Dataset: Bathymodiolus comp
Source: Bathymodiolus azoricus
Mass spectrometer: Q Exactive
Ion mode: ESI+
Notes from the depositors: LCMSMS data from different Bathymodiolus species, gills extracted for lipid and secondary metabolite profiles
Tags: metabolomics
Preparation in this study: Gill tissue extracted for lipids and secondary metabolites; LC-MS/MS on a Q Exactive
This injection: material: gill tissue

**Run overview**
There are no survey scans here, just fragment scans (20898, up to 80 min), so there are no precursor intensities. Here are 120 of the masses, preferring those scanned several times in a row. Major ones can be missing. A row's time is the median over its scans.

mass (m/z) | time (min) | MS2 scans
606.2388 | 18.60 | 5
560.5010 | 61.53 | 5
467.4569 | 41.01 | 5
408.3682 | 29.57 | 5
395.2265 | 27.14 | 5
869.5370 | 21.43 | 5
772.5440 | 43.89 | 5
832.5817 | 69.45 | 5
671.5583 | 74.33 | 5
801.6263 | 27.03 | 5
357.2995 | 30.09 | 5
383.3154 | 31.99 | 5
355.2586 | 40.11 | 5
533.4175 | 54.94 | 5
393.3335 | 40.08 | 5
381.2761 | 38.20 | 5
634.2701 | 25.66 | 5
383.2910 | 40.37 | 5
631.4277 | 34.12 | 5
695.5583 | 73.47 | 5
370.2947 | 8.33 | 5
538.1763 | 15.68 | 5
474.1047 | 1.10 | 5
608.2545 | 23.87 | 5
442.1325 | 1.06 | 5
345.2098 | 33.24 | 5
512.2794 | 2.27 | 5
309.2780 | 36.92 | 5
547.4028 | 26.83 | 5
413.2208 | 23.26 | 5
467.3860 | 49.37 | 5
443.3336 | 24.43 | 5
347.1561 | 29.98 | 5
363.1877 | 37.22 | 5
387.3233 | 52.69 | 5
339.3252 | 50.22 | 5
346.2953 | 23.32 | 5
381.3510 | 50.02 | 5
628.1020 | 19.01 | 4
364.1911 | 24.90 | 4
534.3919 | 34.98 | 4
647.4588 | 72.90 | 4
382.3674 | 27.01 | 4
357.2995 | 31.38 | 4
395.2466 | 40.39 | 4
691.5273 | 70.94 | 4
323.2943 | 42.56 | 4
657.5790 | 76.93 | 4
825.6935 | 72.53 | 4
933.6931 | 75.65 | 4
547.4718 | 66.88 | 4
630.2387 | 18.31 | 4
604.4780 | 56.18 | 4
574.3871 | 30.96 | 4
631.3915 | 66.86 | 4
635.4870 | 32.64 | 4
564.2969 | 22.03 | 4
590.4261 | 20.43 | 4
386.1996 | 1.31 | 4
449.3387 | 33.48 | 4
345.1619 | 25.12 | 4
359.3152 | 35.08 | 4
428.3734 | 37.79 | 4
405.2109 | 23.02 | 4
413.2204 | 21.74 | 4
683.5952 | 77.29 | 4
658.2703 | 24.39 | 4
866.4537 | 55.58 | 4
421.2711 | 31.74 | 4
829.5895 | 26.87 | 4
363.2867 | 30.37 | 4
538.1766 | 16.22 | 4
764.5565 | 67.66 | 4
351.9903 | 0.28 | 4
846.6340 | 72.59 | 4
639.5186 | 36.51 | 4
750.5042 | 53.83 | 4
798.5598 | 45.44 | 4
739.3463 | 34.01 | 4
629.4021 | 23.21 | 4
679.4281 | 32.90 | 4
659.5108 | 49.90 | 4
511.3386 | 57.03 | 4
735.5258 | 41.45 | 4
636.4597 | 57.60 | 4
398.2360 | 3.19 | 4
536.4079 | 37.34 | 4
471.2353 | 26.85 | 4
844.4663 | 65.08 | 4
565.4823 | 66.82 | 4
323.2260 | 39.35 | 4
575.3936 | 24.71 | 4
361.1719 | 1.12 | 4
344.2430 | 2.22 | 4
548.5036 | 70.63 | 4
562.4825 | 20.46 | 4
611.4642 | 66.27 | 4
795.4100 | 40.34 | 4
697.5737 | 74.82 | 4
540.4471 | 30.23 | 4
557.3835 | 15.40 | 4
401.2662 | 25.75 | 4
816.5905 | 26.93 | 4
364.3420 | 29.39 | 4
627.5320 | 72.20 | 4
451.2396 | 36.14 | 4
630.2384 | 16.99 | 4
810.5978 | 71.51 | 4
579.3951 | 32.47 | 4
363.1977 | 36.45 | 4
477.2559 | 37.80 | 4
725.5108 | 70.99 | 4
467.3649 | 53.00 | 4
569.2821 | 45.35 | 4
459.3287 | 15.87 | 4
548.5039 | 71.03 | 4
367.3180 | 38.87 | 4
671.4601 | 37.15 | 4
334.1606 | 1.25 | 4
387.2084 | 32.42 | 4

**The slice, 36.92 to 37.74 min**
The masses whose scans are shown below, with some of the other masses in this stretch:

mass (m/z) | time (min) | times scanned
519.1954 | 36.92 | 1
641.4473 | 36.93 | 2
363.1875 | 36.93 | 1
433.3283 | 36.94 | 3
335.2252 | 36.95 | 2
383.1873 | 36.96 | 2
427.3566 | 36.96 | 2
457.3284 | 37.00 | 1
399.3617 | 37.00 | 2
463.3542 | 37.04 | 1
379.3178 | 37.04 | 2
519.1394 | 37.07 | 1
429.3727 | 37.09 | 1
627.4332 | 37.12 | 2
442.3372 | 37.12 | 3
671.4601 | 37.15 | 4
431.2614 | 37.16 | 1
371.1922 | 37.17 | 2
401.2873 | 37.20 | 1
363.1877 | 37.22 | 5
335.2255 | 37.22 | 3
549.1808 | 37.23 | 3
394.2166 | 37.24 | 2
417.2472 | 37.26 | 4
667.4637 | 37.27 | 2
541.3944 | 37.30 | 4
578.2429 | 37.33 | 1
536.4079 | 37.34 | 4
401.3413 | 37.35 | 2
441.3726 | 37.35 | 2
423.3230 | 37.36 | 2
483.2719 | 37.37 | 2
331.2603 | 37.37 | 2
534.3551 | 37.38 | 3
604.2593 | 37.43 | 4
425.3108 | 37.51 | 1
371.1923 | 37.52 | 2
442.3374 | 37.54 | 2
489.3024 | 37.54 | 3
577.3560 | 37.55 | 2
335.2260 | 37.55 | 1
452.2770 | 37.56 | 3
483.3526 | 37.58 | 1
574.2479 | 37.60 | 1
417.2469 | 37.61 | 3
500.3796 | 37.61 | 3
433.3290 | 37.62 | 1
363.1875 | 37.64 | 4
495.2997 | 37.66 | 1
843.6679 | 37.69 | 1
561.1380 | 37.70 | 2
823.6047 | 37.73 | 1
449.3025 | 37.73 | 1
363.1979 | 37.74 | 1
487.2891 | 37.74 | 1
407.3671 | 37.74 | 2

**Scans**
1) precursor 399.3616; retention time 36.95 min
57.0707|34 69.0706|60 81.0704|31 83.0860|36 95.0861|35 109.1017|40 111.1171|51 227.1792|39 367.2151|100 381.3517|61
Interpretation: C28H47O+; most likely C28H46O as [M+H]+. No structure assigned. Class: Steroids and steroid derivatives.
Peak formulas, by exact mass:
  381.3517: C28H45+ loss of H2O
  227.1792: C17H23+
  111.1171: C8H15+
  109.1017: C8H13+
  95.0861: C7H11+
  83.0860: C6H11+
  81.0704: C6H9+
  69.0706: C5H9+
  57.0707: C4H9+
Structure candidates for C28H46O [M+H]+, most likely first:
  CC(C)CC=CC(C)C1CCC2C3=CCC4C(C)C(O)CCC4(C)C3CCC21C: 9%
  27-Nor-4alpha-methyl-5alpha-ergosta-8(14),22-dien-3beta-ol, CCC(C)C=CC(C)C1CCC2=C3CCC4C(C)C(O)CCC4(C)C3CCC21C: 5%
  episterol, C=C(CCC(C)C1CCC2C3=CCC4CC(O)CCC4(C)C3CCC21C)C(C)C: 3%
  something else: 83%

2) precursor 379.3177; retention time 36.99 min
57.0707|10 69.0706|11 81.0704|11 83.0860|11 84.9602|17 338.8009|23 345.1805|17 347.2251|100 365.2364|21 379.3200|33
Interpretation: Fragments with one fitting formula: 83.0860 C6H11+, 81.0704 C6H9+, 69.0706 C5H9+. No formula scored well. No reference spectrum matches.

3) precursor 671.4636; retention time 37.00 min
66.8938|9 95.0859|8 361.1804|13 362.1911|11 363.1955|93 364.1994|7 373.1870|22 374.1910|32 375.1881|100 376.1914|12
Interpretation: Fragments with one fitting formula: 95.0859 C7H11+. No formula scored well. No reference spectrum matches.

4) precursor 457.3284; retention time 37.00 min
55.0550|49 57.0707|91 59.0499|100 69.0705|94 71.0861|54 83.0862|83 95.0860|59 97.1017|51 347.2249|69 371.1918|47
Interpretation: Fragments with one fitting formula: 97.1017 C7H13+, 95.0860 C7H11+, 83.0862 C6H11+, 71.0861 C5H11+, 69.0705 C5H9+, 59.0499 C3H7O+, 57.0707 C4H9+, 55.0550 C4H7+. No formula scored well. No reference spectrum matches.

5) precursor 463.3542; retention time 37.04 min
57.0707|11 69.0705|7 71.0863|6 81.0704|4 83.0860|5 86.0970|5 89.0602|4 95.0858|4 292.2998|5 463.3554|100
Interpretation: Fragments with one fitting formula: 95.0858 C7H11+, 89.0602 C4H9O2+, 86.0970 C5H12N+, 83.0860 C6H11+, 81.0704 C6H9+, 71.0863 C5H11+, 69.0705 C5H9+. Possible markers: 89.0602 (polyethylene glycol unit). No formula scored well. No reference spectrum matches.

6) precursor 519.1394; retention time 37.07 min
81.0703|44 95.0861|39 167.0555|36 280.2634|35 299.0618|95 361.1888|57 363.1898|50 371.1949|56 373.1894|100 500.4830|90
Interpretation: Likely metal adduct ion. This scan alone may not settle the call.

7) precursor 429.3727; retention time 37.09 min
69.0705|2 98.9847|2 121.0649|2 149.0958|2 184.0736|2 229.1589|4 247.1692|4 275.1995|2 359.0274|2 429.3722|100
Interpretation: Fragments with one fitting formula: 121.0649 C8H9O+, 69.0705 C5H9+. No formula scored well. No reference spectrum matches.

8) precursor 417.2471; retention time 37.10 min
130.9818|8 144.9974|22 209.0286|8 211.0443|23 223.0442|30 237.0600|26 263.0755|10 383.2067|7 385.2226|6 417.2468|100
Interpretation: Losses from the precursor: CH4O to 385.2226. No formula scored well. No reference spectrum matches.

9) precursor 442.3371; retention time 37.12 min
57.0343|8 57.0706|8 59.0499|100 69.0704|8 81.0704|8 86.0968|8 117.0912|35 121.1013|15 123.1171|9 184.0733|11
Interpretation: [M+NH4]+ of C21H44O8; probably PPG (7), CC(O)COC(C)COC(C)COC(C)COC(C)COC(C)COC(C)CO or a near isomer. Class: Organooxygen compounds.
Peak formulas, by exact mass:
  123.1171: C9H15+
  121.1013: C9H13+
  117.0912: C6H13O2+
  81.0704: C6H9+
  69.0704: C5H9+
  59.0499: C3H7O+
  57.0706: C4H9+
  57.0343: C3H5O+
Structure candidates for C21H44O8 [M+NH4]+, most likely first:
  PPG (7), CC(O)COC(C)COC(C)COC(C)COC(C)COC(C)COC(C)CO: 32%
  CC(O)COCC(C)OCC(C)OCC(C)OCC(C)OCC(C)OCC(C)O: 6%
  something else: 62%

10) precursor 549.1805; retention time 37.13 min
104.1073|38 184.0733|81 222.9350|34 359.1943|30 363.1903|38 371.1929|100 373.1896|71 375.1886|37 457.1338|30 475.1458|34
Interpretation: Fragments with one fitting formula: 104.1073 C5H14NO+. Possible markers: 104.1073 (choline). No formula scored well. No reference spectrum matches.

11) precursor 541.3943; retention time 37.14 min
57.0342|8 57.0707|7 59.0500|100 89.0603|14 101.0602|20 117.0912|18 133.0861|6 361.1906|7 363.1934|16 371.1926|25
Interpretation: [M+H]+ of C27H56O10; best candidate, uncertain: PPG (9), CC(O)COC(C)COC(C)COC(C)COC(C)COC(C)COC(C)COC(C)COC(C)CO. Class: Organooxygen compounds.
Peak formulas, by exact mass:
  371.1926: C15H31O10+
  133.0861: C6H13O3+
  117.0912: C6H13O2+
  101.0602: C5H9O2+
  89.0603: C4H9O2+
  59.0500: C3H7O+
  57.0707: C4H9+
  57.0342: C3H5O+
Structure candidates for C27H56O10 [M+H]+, most likely first:
  PPG (9), CC(O)COC(C)COC(C)COC(C)COC(C)COC(C)COC(C)COC(C)COC(C)CO: 52%
  something else: 48%

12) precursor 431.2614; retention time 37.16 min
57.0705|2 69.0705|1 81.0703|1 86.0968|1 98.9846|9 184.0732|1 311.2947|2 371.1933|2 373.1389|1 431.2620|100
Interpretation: Fragments with one fitting formula: 86.0968 C5H12N+, 81.0703 C6H9+, 69.0705 C5H9+, 57.0705 C4H9+. No formula scored well. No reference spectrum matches.

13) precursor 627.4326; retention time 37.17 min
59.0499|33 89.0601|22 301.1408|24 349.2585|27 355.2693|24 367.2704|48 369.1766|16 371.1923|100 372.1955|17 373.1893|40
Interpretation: Fragments with one fitting formula: 89.0601 C4H9O2+, 59.0499 C3H7O+. Possible markers: 89.0601 (polyethylene glycol unit). No formula scored well. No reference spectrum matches.

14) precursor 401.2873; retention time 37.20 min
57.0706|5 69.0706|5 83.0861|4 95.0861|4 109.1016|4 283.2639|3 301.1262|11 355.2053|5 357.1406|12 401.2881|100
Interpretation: Fragments with one fitting formula: 109.1016 C8H13+, 95.0861 C7H11+, 83.0861 C6H11+, 69.0706 C5H9+, 57.0706 C4H9+. No formula scored well. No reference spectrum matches.

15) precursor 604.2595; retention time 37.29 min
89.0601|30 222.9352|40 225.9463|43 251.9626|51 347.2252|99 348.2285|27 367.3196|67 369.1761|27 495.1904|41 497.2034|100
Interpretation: Fragments with one fitting formula: 89.0601 C4H9O2+. Possible markers: 89.0601 (polyethylene glycol unit). No formula scored well. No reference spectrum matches.

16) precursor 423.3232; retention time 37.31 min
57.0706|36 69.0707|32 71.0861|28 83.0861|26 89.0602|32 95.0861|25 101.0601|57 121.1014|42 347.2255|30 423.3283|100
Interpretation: Fragments with one fitting formula: 121.1014 C9H13+, 101.0601 C5H9O2+, 95.0861 C7H11+, 89.0602 C4H9O2+, 83.0861 C6H11+, 71.0861 C5H11+, 69.0707 C5H9+, 57.0706 C4H9+. Possible markers: 89.0602 (polyethylene glycol unit). No formula scored well. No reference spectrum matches.

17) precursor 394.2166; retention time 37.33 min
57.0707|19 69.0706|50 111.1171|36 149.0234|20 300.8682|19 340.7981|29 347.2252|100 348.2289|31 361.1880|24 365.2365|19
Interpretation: Fragments with one fitting formula: 111.1171 C8H15+, 69.0706 C5H9+, 57.0707 C4H9+. No formula scored well. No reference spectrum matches.

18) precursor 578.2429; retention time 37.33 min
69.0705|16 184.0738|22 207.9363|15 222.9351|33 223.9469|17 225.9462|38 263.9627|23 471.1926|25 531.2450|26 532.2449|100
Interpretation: Ion formula probably C25H40NO14+. The call may need more than this one scan.

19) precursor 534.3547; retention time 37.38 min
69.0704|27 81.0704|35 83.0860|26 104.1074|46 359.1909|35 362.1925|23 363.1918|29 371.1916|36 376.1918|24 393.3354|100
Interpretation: Ion formula C27H53NO7P+; adduct and structure open.

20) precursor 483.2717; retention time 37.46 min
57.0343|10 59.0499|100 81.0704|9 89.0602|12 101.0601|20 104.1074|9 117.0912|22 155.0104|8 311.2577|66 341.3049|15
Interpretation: C22H44O9P+; most likely C22H43O9P as [M+H]+. No structure assigned. Class: Glycerophospholipids.
Peak formulas, by exact mass:
  341.3049: C21H41O3+
  311.2577: C19H35O3+
  155.0104: C3H8O5P+
  117.0912: C6H13O2+
  101.0601: C5H9O2+
  89.0602: C4H9O2+
  81.0704: C6H9+
  59.0499: C3H7O+
  57.0343: C3H5O+

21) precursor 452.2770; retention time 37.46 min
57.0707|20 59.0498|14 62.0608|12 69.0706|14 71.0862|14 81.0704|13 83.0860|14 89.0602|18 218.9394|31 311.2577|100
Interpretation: Ion formula C21H43NO7P+; adduct and structure open. Class: Glycerophospholipids.
Peak formulas, by exact mass:
  311.2577: C19H35O3+
  89.0602: C4H9O2+
  83.0860: C6H11+
  81.0704: C6H9+
  71.0862: C5H11+
  69.0706: C5H9+
  62.0608: C2H8NO+
  59.0498: C3H7O+
  57.0707: C4H9+

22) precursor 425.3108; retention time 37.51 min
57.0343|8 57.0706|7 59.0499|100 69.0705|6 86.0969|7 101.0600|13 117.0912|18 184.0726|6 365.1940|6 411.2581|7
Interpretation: Tentative: PPG (7) (C21H44O8, [M+H]+), CC(CO)OCC(C)OCC(C)OCC(C)OCC(C)OCC(C)OCC(C)O, or a close isomer. (Organic oxygen compounds / Organooxygen compounds).
Peak formulas, by exact mass:
  117.0912: C6H13O2+
  59.0499: C3H7O+
  57.0343: C3H5O+

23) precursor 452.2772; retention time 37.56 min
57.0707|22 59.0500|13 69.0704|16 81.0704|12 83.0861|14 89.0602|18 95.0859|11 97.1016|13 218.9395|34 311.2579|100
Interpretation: Ion formula C21H43NO7P+; adduct and structure open. Class: Glycerophospholipids.
Peak formulas, by exact mass:
  311.2579: C19H35O3+
  97.1016: C7H13+
  95.0859: C7H11+
  89.0602: C4H9O2+
  83.0861: C6H11+
  81.0704: C6H9+
  69.0704: C5H9+
  59.0500: C3H7O+
  57.0707: C4H9+

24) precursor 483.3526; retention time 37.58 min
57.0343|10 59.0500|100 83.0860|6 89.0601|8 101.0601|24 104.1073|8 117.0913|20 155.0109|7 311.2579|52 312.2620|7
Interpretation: [M+H]+ of C24H50O9; probably PPG (8), CC(O)COC(C)COC(C)COC(C)COC(C)COC(C)COC(C)COC(C)CO or a near isomer. Class: Organooxygen compounds.
Peak formulas, by exact mass:
  117.0913: C6H13O2+
  101.0601: C5H9O2+
  89.0601: C4H9O2+
  83.0860: C6H11+
  59.0500: C3H7O+
  57.0343: C3H5O+
Structure candidates for C24H50O9 [M+H]+, most likely first:
  PPG (8), CC(O)COC(C)COC(C)COC(C)COC(C)COC(C)COC(C)COC(C)CO: 23%
  CC(O)COC(C)COC(C)COC(C)COCC(C)OCC(C)OCC(C)OCC(C)O: 13%
  something else: 64%

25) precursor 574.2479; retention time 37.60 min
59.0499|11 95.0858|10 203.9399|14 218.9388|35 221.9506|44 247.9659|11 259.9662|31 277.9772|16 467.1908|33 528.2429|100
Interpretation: Losses from the precursor: CH2O2 to 528.2429. Fragments with one fitting formula: 95.0858 C7H11+, 59.0499 C3H7O+. No formula scored well. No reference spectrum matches.

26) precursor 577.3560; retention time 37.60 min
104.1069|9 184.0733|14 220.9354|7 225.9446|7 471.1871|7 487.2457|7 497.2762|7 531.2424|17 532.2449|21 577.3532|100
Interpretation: Fragments with one fitting formula: 104.1069 C5H14NO+. Possible markers: 104.1069 (choline). No formula scored well. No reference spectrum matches.

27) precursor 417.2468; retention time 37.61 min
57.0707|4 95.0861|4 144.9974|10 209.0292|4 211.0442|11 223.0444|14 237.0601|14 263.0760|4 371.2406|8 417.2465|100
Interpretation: Fragments with one fitting formula: 95.0861 C7H11+, 57.0707 C4H9+. No formula scored well. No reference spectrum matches.

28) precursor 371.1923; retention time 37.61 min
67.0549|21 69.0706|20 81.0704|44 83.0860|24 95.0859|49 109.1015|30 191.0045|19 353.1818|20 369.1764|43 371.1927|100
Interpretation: Ion formula probably C26H28P+. Possibly formed in the source.

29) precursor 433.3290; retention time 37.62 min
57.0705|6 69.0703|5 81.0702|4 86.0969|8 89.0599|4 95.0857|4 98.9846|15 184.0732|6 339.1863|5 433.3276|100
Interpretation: Fragments with one fitting formula: 95.0857 C7H11+, 89.0599 C4H9O2+, 86.0969 C5H12N+, 81.0702 C6H9+, 69.0703 C5H9+, 57.0705 C4H9+. Possible markers: 89.0599 (polyethylene glycol unit). No formula scored well. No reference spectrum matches.

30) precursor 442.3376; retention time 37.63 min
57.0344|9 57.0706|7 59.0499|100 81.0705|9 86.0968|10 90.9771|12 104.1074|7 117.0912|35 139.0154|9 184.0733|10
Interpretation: PPG (7), CC(O)COC(C)COC(C)COC(C)COC(C)COC(C)COC(C)CO or a close isomer (C21H44O8, [M+NH4]+). Class: Organooxygen compounds.
Peak formulas, by exact mass:
  117.0912: C6H13O2+
  81.0705: C6H9+
  59.0499: C3H7O+
  57.0706: C4H9+
  57.0344: C3H5O+
Structure candidates for C21H44O8 [M+NH4]+, most likely first:
  PPG (7), CC(O)COC(C)COC(C)COC(C)COC(C)COC(C)COC(C)CO: 33%
  CC(O)COCC(C)OCC(C)OCC(C)OCC(C)OCC(C)OCC(C)O: 6%
  something else: 61%

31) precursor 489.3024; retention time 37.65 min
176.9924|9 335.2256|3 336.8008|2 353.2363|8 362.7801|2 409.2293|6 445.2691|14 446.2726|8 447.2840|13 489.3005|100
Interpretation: No formula scored well. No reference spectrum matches.

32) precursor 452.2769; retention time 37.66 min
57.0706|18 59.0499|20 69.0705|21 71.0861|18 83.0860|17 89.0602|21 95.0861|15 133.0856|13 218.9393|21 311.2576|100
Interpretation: Ion formula C21H43NO7P+; adduct and structure open. Class: Glycerophospholipids.
Peak formulas, by exact mass:
  311.2576: C19H35O3+
  133.0856: C6H13O3+
  95.0861: C7H11+
  89.0602: C4H9O2+
  83.0860: C6H11+
  71.0861: C5H11+
  69.0705: C5H9+
  59.0499: C3H7O+
  57.0706: C4H9+

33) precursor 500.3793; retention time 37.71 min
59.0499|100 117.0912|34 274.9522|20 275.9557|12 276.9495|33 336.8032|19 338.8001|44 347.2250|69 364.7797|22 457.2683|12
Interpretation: [M+NH4]+ of C24H50O9, probably PPG (8), CC(O)COC(C)COC(C)COC(C)COC(C)COC(C)COC(C)COC(C)CO.

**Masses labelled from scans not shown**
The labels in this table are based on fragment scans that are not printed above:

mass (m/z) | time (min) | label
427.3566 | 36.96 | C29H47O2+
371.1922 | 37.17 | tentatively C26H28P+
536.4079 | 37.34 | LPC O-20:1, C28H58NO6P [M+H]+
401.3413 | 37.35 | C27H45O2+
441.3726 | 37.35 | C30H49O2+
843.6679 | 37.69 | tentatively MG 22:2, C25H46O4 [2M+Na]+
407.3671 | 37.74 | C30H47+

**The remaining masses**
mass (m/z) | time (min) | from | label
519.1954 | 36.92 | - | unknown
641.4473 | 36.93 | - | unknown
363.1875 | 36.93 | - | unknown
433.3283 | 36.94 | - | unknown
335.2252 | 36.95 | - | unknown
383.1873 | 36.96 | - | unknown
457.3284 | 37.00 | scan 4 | unknown
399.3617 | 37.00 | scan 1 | probably C28H46O [M+H]+
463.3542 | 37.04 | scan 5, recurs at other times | unknown (perhaps background, or a peak's tail)
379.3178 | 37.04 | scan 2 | unknown
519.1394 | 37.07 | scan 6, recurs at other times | probably a metal adduct ion (perhaps background, or a peak's tail)
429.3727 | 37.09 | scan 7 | unknown
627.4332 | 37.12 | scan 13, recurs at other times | unknown (perhaps background, or a peak's tail)
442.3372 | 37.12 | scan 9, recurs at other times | likely PPG (7) or an isomer, C21H44O8 [M+NH4]+, usually a lab contaminant (perhaps background, or a peak's tail)
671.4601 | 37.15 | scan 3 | unknown
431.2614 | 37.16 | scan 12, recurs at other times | unknown (perhaps background, or a peak's tail)
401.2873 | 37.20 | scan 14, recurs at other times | unknown (perhaps background, or a peak's tail)
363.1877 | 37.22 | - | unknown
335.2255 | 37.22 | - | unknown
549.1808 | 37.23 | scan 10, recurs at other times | unknown (perhaps background, or a peak's tail)
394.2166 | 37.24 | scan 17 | unknown
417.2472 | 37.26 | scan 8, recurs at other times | unknown (perhaps background, or a peak's tail)
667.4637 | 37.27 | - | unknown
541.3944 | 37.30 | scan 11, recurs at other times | tentatively PPG (9), C27H56O10 [M+H]+, usually a lab contaminant (perhaps background, or a peak's tail)
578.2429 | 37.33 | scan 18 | tentatively C25H40NO14+
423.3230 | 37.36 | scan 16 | unknown
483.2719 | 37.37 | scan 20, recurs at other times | probably C22H43O9P [M+H]+ (perhaps background, or a peak's tail)
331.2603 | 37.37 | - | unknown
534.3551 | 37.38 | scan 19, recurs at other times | probably C27H53NO7P+ (perhaps background, or a peak's tail)
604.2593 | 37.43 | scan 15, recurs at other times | unknown (perhaps background, or a peak's tail)
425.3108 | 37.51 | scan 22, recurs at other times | tentatively PPG (7) or an isomer, C21H44O8 [M+H]+, usually a lab contaminant (perhaps background, or a peak's tail)
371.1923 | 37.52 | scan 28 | tentatively C26H28P+
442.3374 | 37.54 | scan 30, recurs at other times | PPG (7) or an isomer, C21H44O8 [M+NH4]+, usually a lab contaminant (perhaps background, or a peak's tail)
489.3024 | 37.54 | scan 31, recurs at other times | unknown (perhaps background, or a peak's tail)
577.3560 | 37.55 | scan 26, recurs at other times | unknown (perhaps background, or a peak's tail)
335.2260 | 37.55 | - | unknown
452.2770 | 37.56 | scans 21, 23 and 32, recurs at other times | C21H43NO7P+ (perhaps background, or a peak's tail)
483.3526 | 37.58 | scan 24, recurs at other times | likely PPG (8) or an isomer, C24H50O9 [M+H]+, usually a lab contaminant (perhaps background, or a peak's tail)
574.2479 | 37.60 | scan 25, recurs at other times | unknown (perhaps background, or a peak's tail)
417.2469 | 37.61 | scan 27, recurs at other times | unknown (perhaps background, or a peak's tail)
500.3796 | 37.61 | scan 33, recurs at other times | likely PPG (8), C24H50O9 [M+NH4]+, usually a lab contaminant (perhaps background, or a peak's tail)
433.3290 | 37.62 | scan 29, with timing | probably [M+Na]+ of the molecule that gives 843.6679 (tentatively MG 22:2)
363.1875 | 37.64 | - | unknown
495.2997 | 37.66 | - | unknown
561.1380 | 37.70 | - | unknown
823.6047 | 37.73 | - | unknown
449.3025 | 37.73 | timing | probably [M+K]+ of the molecule that gives 843.6679 (tentatively MG 22:2)
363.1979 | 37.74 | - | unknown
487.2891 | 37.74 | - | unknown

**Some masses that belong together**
- At 37.69 min, 3 masses probably come from one molecule, tentatively MG 22:2 (C25H46O4): 843.6679 [2M+Na]+, 433.3290 [M+Na]+ and 449.3025 [M+K]+.